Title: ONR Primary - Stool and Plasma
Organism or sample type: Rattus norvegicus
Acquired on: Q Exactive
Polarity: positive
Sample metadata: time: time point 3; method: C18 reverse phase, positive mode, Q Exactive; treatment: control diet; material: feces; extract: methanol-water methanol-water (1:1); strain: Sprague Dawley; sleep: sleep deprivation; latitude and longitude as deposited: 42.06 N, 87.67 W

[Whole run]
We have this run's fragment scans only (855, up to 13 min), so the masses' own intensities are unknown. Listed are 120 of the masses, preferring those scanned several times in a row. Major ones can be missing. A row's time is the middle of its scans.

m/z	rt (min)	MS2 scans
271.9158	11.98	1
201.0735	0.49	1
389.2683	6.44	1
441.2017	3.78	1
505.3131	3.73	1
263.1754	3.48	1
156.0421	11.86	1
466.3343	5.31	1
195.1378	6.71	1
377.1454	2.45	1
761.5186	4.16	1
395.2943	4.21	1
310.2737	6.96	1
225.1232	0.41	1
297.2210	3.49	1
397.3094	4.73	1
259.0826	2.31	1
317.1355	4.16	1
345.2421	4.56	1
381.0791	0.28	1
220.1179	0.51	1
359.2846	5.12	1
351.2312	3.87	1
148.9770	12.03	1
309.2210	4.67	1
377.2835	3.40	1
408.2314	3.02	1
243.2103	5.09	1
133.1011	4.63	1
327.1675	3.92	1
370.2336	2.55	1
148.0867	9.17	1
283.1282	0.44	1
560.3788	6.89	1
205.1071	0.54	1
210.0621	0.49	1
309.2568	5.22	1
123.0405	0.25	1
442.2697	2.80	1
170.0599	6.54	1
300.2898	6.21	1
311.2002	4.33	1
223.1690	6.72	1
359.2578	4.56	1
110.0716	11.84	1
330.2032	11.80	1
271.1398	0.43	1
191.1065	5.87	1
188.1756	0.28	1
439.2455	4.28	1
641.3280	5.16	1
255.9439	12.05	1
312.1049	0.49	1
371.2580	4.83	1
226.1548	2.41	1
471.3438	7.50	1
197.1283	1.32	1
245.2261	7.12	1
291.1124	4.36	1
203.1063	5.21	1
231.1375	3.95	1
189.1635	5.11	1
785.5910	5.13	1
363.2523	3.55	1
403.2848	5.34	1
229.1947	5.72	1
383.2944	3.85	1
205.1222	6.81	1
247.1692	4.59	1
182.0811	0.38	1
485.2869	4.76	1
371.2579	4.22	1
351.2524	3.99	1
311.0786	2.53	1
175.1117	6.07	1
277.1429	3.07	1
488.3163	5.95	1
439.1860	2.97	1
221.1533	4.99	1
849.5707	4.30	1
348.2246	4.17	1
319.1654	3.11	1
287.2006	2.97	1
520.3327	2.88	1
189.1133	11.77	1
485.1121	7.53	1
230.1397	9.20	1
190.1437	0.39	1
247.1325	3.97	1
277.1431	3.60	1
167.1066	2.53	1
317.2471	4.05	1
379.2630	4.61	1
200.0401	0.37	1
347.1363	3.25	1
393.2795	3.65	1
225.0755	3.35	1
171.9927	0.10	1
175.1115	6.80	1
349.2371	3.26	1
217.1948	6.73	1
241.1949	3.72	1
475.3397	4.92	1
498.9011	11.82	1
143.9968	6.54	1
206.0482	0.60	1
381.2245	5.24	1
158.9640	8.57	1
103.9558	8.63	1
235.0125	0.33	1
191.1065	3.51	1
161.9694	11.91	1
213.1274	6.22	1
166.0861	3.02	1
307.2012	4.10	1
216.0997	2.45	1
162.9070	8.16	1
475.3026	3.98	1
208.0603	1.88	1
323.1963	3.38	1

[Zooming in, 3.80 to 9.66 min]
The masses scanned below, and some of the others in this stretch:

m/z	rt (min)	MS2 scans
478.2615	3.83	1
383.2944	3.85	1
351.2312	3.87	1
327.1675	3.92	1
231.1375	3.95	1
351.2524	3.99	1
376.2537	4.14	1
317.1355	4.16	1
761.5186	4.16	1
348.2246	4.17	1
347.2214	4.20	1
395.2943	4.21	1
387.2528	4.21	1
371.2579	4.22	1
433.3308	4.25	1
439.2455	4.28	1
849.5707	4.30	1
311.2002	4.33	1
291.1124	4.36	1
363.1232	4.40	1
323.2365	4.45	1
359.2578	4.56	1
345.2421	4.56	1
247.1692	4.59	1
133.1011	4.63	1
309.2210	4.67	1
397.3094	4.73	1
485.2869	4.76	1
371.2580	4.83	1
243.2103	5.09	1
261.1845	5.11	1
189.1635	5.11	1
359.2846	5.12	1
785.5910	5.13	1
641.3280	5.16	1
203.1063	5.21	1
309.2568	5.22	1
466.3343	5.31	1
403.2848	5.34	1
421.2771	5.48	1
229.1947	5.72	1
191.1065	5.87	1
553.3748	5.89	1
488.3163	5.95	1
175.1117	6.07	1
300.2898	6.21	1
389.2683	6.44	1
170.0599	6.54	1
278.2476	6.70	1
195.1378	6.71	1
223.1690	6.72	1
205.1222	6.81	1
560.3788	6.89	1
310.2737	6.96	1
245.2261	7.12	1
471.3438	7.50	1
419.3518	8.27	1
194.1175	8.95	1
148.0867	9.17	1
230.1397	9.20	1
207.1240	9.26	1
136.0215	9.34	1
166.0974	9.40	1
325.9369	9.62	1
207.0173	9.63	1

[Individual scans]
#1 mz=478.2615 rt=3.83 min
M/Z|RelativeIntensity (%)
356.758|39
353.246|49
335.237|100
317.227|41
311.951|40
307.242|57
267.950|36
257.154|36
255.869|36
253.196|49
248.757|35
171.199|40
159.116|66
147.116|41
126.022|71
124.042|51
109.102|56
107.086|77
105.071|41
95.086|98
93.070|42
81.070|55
Ion formula probably C26H40NO5S+. May be an in-source fragment.
Annotated peaks: 81.070 = C6H9+ | 93.070 = C7H9+ | 95.086 = C7H11+ | 105.071 = C8H9+ | 107.086 = C8H11+ | 109.102 = C8H13+ | 124.042 = C3H10NO2S+ | 126.022 = C2H8NO3S+ | 159.116 = C12H15+ | 253.196 = C19H25+ | 257.154 = C17H21O2+ | 307.242 = C23H31+ | 317.227 = C24H29+ | 335.237 = C24H31O+

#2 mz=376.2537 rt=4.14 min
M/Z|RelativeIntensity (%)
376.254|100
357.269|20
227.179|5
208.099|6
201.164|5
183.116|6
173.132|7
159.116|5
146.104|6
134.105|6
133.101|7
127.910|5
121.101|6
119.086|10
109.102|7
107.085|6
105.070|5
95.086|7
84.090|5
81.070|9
By mass alone: 121.101 C9H13+, 119.086 C9H11+, 109.102 C8H13+, 107.085 C8H11+, 105.070 C8H9+, 95.086 C7H11+, 81.070 C6H9+.

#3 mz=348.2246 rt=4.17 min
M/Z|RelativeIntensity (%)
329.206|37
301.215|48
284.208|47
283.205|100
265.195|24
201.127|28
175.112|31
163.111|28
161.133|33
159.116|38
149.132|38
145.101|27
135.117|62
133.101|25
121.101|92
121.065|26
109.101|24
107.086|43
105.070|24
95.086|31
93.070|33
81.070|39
Likely formula C21H30O4 ([M+H]+, ion C21H31O4+). What was isolated is the M+1 isotope of that ion.

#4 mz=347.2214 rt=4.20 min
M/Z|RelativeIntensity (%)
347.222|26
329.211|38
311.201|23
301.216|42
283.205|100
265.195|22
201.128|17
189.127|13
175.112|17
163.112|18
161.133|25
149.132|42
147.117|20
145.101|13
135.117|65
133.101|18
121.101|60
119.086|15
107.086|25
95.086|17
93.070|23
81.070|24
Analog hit: a known compound | C=C1CCC2C(C)(C(=O)O)CCCC2(C)C1CCC(=CCO)CO | [M+H-H2O]+ | delta +27.9949 | +CO. That gives C21H31O4+. The link is tentative.
Annotated peaks: 81.070 = C6H9+ | 93.070 = C7H9+ | 95.086 = C7H11+ | 107.086 = C8H11+ | 119.086 = C9H11+ | 121.101 = C9H13+ | 133.101 = C10H13+ | 135.117 = C10H15+ | 145.101 = C11H13+ | 147.117 = C11H15+ | 149.132 = C11H17+ | 161.133 = C12H17+ | 163.112 = C11H15O+ | 175.112 = C12H15O+ | 201.128 = C14H17O+ | 283.205 = C20H27O+ | 301.216 = C20H29O2+ | 311.201 = C21H27O2+ | 329.211 = C21H29O3+ | 347.222 = C21H31O4+ (precursor)

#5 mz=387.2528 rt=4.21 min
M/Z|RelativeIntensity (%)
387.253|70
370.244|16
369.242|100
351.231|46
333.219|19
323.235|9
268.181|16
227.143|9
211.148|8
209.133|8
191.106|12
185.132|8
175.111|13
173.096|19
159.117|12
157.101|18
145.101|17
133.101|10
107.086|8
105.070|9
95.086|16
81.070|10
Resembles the [M+H-2H2O]+ spectrum of 3a,4b,7a-trihydroxy-5b-cholanoic acid (CC(CCC(=O)O)C1CCC2C3C(O)CC4C(O)C(O)CCC4(C)C3CCC12C, m/z 373.2737); the precursor differs by +O -H2. Ion formula C24H35O4+. The scaffold is a hypothesis.
Annotated peaks: 95.086 = C7H11+ | 105.070 = C8H9+ | 107.086 = C8H11+ | 133.101 = C10H13+ | 145.101 = C11H13+ | 157.101 = C12H13+ | 159.117 = C12H15+ | 173.096 = C12H13O+ | 175.111 = C12H15O+ | 185.132 = C14H17+ | 191.106 = C12H15O2+ | 211.148 = C16H19+ | 227.143 = C16H19O+ | 351.231 = C24H31O2+ | 369.242 = C24H33O3+ | 387.253 = C24H35O4+ (precursor)

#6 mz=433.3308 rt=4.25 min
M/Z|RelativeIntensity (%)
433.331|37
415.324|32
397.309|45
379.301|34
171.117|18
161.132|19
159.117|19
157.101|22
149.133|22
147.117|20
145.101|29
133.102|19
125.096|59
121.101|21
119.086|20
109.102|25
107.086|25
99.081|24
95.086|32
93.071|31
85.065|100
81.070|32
The ion is C27H45O4+. Likely class: Steroids and steroid derivatives.
Annotated peaks: 81.070 = C6H9+ | 85.065 = C5H9O+ | 93.071 = C7H9+ | 95.086 = C7H11+ | 99.081 = C6H11O+ | 107.086 = C8H11+ | 109.102 = C8H13+ | 119.086 = C9H11+ | 121.101 = C9H13+ | 125.096 = C8H13O+ | 133.102 = C10H13+ | 145.101 = C11H13+ | 147.117 = C11H15+ | 149.133 = C11H17+ | 157.101 = C12H13+ | 159.117 = C12H15+ | 161.132 = C12H17+ | 171.117 = C13H15+ | 379.301 = C27H39O+ | 397.309 = C27H41O2+ | 433.331 = C27H45O4+ (precursor)

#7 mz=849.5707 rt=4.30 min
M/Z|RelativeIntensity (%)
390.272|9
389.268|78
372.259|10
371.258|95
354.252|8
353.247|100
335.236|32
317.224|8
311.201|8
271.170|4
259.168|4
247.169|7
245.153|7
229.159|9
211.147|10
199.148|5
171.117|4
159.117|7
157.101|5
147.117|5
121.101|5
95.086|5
The ion is C48H81O12+. Likely class: Steroids and steroid derivatives.
Annotated peaks: 95.086 = C7H11+ | 121.101 = C9H13+ | 147.117 = C11H15+ | 157.101 = C12H13+ | 159.117 = C12H15+ | 171.117 = C13H15+ | 199.148 = C15H19+ | 229.159 = C16H21O+ | 245.153 = C16H21O2+ | 247.169 = C16H23O2+ | 311.201 = C21H27O2+ | 335.236 = C24H31O+ | 353.247 = C24H33O2+ | 371.258 = C24H35O3+ | 389.268 = C24H37O4+

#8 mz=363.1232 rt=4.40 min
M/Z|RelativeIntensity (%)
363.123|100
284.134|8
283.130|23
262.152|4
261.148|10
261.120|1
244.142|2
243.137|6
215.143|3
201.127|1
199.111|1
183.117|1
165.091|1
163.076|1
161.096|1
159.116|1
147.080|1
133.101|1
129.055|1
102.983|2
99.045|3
Likely formula C17H24O5S ([M+Na]+, ion C17H24NaO5S+). Another ion of the same compound would help confirm this.
Annotated peaks: 99.045 = C5H7O2+ | 102.983 = CH4NaO2S+ | 165.091 = C10H13O2+ | 215.143 = C15H19O+ | 243.137 = C16H19O2+ | 261.148 = C16H21O3+ | 283.130 = C16H20NaO3+ | 363.123 = C17H24NaO5S+ (precursor)

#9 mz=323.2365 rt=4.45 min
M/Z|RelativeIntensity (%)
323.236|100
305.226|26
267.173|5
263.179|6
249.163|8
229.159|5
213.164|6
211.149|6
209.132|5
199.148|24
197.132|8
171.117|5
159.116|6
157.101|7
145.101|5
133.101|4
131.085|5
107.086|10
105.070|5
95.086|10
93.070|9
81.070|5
Ion formula probably C23H31O+.
Annotated peaks: 81.070 = C6H9+ | 93.070 = C7H9+ | 95.086 = C7H11+ | 105.070 = C8H9+ | 107.086 = C8H11+ | 131.085 = C10H11+ | 133.101 = C10H13+ | 145.101 = C11H13+ | 157.101 = C12H13+ | 159.116 = C12H15+ | 171.117 = C13H15+ | 197.132 = C15H17+ | 199.148 = C15H19+ | 209.132 = C16H17+ | 213.164 = C16H21+ | 229.159 = C16H21O+ | 263.179 = C20H23+ | 305.226 = C23H29+ | 323.236 = C23H31O+ (precursor)

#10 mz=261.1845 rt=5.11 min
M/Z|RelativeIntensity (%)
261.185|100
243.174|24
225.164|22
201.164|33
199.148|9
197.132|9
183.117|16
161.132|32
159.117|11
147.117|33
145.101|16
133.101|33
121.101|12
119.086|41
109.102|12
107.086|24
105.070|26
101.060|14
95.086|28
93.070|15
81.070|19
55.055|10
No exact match. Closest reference: Walleminone, C=C1CC(O)C(O)C(C)C(=O)CC2C1CC2(C)C ([M+H-H2O]+ 235.1693), shifted by +26.0157 (+C2H2). That gives C17H25O2+. Suggests C2H2 more (two carbons and a double bond). The formula is firmer than the structure.
Annotated peaks: 81.070 = C6H9+ | 93.070 = C7H9+ | 95.086 = C7H11+ | 105.070 = C8H9+ | 107.086 = C8H11+ | 109.102 = C8H13+ | 119.086 = C9H11+ | 121.101 = C9H13+ | 133.101 = C10H13+ | 145.101 = C11H13+ | 147.117 = C11H15+ | 159.117 = C12H15+ | 161.132 = C12H17+ | 183.117 = C14H15+ | 197.132 = C15H17+ | 199.148 = C15H19+ | 201.164 = C15H21+ | 225.164 = C17H21+ | 243.174 = C17H23O+ | 261.185 = C17H25O2+ (precursor)

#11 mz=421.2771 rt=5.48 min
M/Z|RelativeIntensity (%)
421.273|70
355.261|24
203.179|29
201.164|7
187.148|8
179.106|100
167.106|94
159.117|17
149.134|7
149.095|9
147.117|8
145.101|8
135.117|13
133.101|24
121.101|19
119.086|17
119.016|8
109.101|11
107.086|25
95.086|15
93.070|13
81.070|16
Formula candidates: C25H41O3S+ 0.78. Assuming C25H41O3S+: fragments: 203.179 C15H23+, 201.164 C15H21+, 187.148 C14H19+, 179.106 C11H15O2+, 167.106 C10H15O2+, 159.117 C12H15+, 149.134 C11H17+, 147.117 C11H15+, 145.101 C11H13+, 135.117 C10H15+, 133.101 C10H13+, 121.101 C9H13+, 119.086 C9H11+, 119.016 C4H7O2S+, 109.101 C8H13+, 107.086 C8H11+, 95.086 C7H11+, 93.070 C7H9+, 81.070 C6H9+.

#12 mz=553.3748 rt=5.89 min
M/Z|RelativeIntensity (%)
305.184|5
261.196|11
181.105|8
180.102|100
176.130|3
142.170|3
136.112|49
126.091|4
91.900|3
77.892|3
Formula candidates: C32H49N4O4+ 0.08. By mass alone: 136.112 C9H14N+.

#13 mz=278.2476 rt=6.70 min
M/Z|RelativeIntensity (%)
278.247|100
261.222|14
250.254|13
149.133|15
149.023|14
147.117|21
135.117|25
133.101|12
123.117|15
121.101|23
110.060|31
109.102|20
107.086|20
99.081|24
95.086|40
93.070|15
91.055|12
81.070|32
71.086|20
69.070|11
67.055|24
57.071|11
Ion formula probably C18H32NO+.
Annotated peaks: 57.071 = C4H9+ | 67.055 = C5H7+ | 69.070 = C5H9+ | 71.086 = C5H11+ | 81.070 = C6H9+ | 91.055 = C7H7+ | 93.070 = C7H9+ | 95.086 = C7H11+ | 99.081 = C6H11O+ | 107.086 = C8H11+ | 109.102 = C8H13+ | 110.060 = C6H8NO+ | 121.101 = C9H13+ | 123.117 = C9H15+ | 133.101 = C10H13+ | 135.117 = C10H15+ | 147.117 = C11H15+ | 149.133 = C11H17+ | 261.222 = C18H29O+ | 278.247 = C18H32NO+ (precursor)

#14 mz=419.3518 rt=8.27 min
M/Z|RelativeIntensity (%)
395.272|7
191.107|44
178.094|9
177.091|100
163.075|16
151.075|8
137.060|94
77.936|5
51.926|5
The ion is C27H47O3+. Likely class: Prenol lipids.
Annotated peaks: 137.060 = C8H9O2+ | 151.075 = C9H11O2+ | 163.075 = C10H11O2+ | 177.091 = C11H13O2+ | 191.107 = C12H15O2+

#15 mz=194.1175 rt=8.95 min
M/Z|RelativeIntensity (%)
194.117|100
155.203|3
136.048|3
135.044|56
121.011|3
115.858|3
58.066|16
Ion formula probably C11H16NO2+.
Annotated peaks: 58.066 = C3H8N+ | 135.044 = C8H7O2+ | 194.117 = C11H16NO2+ (precursor)
Structure candidates for C11H16NO2 [M]+, most likely first: 47% (3-carboxyphenyl)methyl-trimethylazanium, C[N+](C)(C)Cc1cccc(C(=O)O)c1 | 5% (4-carboxyphenyl)methyl-trimethylazanium, C[N+](C)(C)Cc1ccc(C(=O)O)cc1 | 48% something else

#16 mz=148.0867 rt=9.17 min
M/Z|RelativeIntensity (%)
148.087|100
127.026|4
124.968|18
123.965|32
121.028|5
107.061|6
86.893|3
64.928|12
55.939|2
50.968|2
Likely formula C8H9N3 ([M+H]+, ion C8H10N3+).

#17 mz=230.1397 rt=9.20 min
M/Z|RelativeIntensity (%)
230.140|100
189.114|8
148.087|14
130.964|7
Ion formula probably C12H16N5+.
Annotated peaks: 148.087 = C8H10N3+ | 189.114 = C10H13N4+ | 230.140 = C12H16N5+ (precursor)

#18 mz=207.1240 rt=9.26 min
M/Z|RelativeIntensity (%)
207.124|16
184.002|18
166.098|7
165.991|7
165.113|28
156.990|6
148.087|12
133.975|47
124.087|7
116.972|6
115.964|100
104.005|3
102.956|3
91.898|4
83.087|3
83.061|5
The ion is C10H15N4O+. This scan alone may not settle the call. Some main peaks are unassigned, so the spectrum may be mixed.

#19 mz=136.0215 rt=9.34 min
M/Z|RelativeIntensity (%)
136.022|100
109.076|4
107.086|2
Ion formula probably C7H6NS+. This scan alone may not settle the call.

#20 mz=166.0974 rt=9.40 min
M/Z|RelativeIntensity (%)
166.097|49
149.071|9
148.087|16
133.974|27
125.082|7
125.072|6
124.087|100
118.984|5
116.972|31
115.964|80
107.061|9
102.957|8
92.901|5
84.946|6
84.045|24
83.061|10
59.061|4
Likely formula C8H11N3O ([M+H]+, ion C8H12N3O+). This scan alone may not settle the call.
Annotated peaks: 83.061 = C4H7N2+ | 84.045 = C4H6NO+ | 107.061 = C6H7N2+ | 124.087 = C6H10N3+ | 125.072 = C6H9N2O+ | 148.087 = C8H10N3+ | 149.071 = C8H9N2O+ | 166.097 = C8H12N3O+ (precursor)

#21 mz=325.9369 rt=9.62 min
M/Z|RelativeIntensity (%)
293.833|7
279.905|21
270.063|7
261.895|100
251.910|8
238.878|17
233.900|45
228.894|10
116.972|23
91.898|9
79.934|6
Reads as inorganic or metal-containing ion.

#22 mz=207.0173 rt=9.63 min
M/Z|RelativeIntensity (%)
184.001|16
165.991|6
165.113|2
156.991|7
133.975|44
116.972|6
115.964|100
Reads as inorganic or metal-containing ion. This scan alone may not settle the call.

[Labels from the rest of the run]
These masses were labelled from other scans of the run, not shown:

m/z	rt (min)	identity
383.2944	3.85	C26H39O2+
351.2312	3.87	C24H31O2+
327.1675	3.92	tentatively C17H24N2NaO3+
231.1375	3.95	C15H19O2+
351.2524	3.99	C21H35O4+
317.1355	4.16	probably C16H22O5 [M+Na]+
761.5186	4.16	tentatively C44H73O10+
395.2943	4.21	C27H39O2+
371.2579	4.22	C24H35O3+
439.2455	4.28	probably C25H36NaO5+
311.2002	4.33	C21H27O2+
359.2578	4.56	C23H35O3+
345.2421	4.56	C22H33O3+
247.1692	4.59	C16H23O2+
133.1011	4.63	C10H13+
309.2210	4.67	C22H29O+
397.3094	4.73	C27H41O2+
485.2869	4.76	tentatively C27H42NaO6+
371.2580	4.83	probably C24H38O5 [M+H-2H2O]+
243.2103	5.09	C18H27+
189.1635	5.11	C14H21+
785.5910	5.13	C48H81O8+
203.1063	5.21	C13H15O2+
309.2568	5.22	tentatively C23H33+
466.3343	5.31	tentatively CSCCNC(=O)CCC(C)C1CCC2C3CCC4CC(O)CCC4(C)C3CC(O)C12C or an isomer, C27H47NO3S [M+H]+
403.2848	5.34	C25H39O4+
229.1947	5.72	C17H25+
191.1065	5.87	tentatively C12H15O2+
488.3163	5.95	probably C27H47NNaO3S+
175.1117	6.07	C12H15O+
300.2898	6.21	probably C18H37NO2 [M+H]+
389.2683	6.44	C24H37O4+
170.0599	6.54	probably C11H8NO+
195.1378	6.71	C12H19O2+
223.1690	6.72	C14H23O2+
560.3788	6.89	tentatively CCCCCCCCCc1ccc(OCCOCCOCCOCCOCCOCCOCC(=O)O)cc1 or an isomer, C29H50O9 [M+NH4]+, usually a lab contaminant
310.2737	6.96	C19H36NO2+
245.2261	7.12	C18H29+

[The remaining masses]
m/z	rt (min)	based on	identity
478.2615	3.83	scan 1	tentatively C26H40NO5S+
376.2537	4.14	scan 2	unassigned
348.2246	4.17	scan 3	perhaps an isotope peak of C21H31O4+
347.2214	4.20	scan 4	C21H31O4+
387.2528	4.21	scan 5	C24H35O4+
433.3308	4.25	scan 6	C27H45O4+
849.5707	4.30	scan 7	C48H81O12+
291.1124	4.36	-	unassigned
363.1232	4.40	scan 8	probably C17H24O5S [M+Na]+
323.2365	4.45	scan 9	tentatively C23H31O+
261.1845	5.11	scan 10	C17H25O2+
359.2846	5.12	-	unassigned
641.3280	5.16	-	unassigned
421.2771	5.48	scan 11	unassigned
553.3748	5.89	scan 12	unassigned
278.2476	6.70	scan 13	tentatively C18H32NO+
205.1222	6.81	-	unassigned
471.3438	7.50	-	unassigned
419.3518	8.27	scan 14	C27H47O3+
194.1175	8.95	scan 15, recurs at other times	tentatively C11H16NO2+ (perhaps background, or a peak's tail)
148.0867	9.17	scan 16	probably C8H9N3 [M+H]+
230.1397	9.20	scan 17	tentatively C12H16N5+
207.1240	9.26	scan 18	probably C10H15N4O+ (the spectrum may be mixed)
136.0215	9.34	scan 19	tentatively C7H6NS+
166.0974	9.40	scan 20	probably C8H11N3O [M+H]+
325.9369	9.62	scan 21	probably an inorganic or metal-containing ion
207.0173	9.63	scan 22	probably an inorganic or metal-containing ion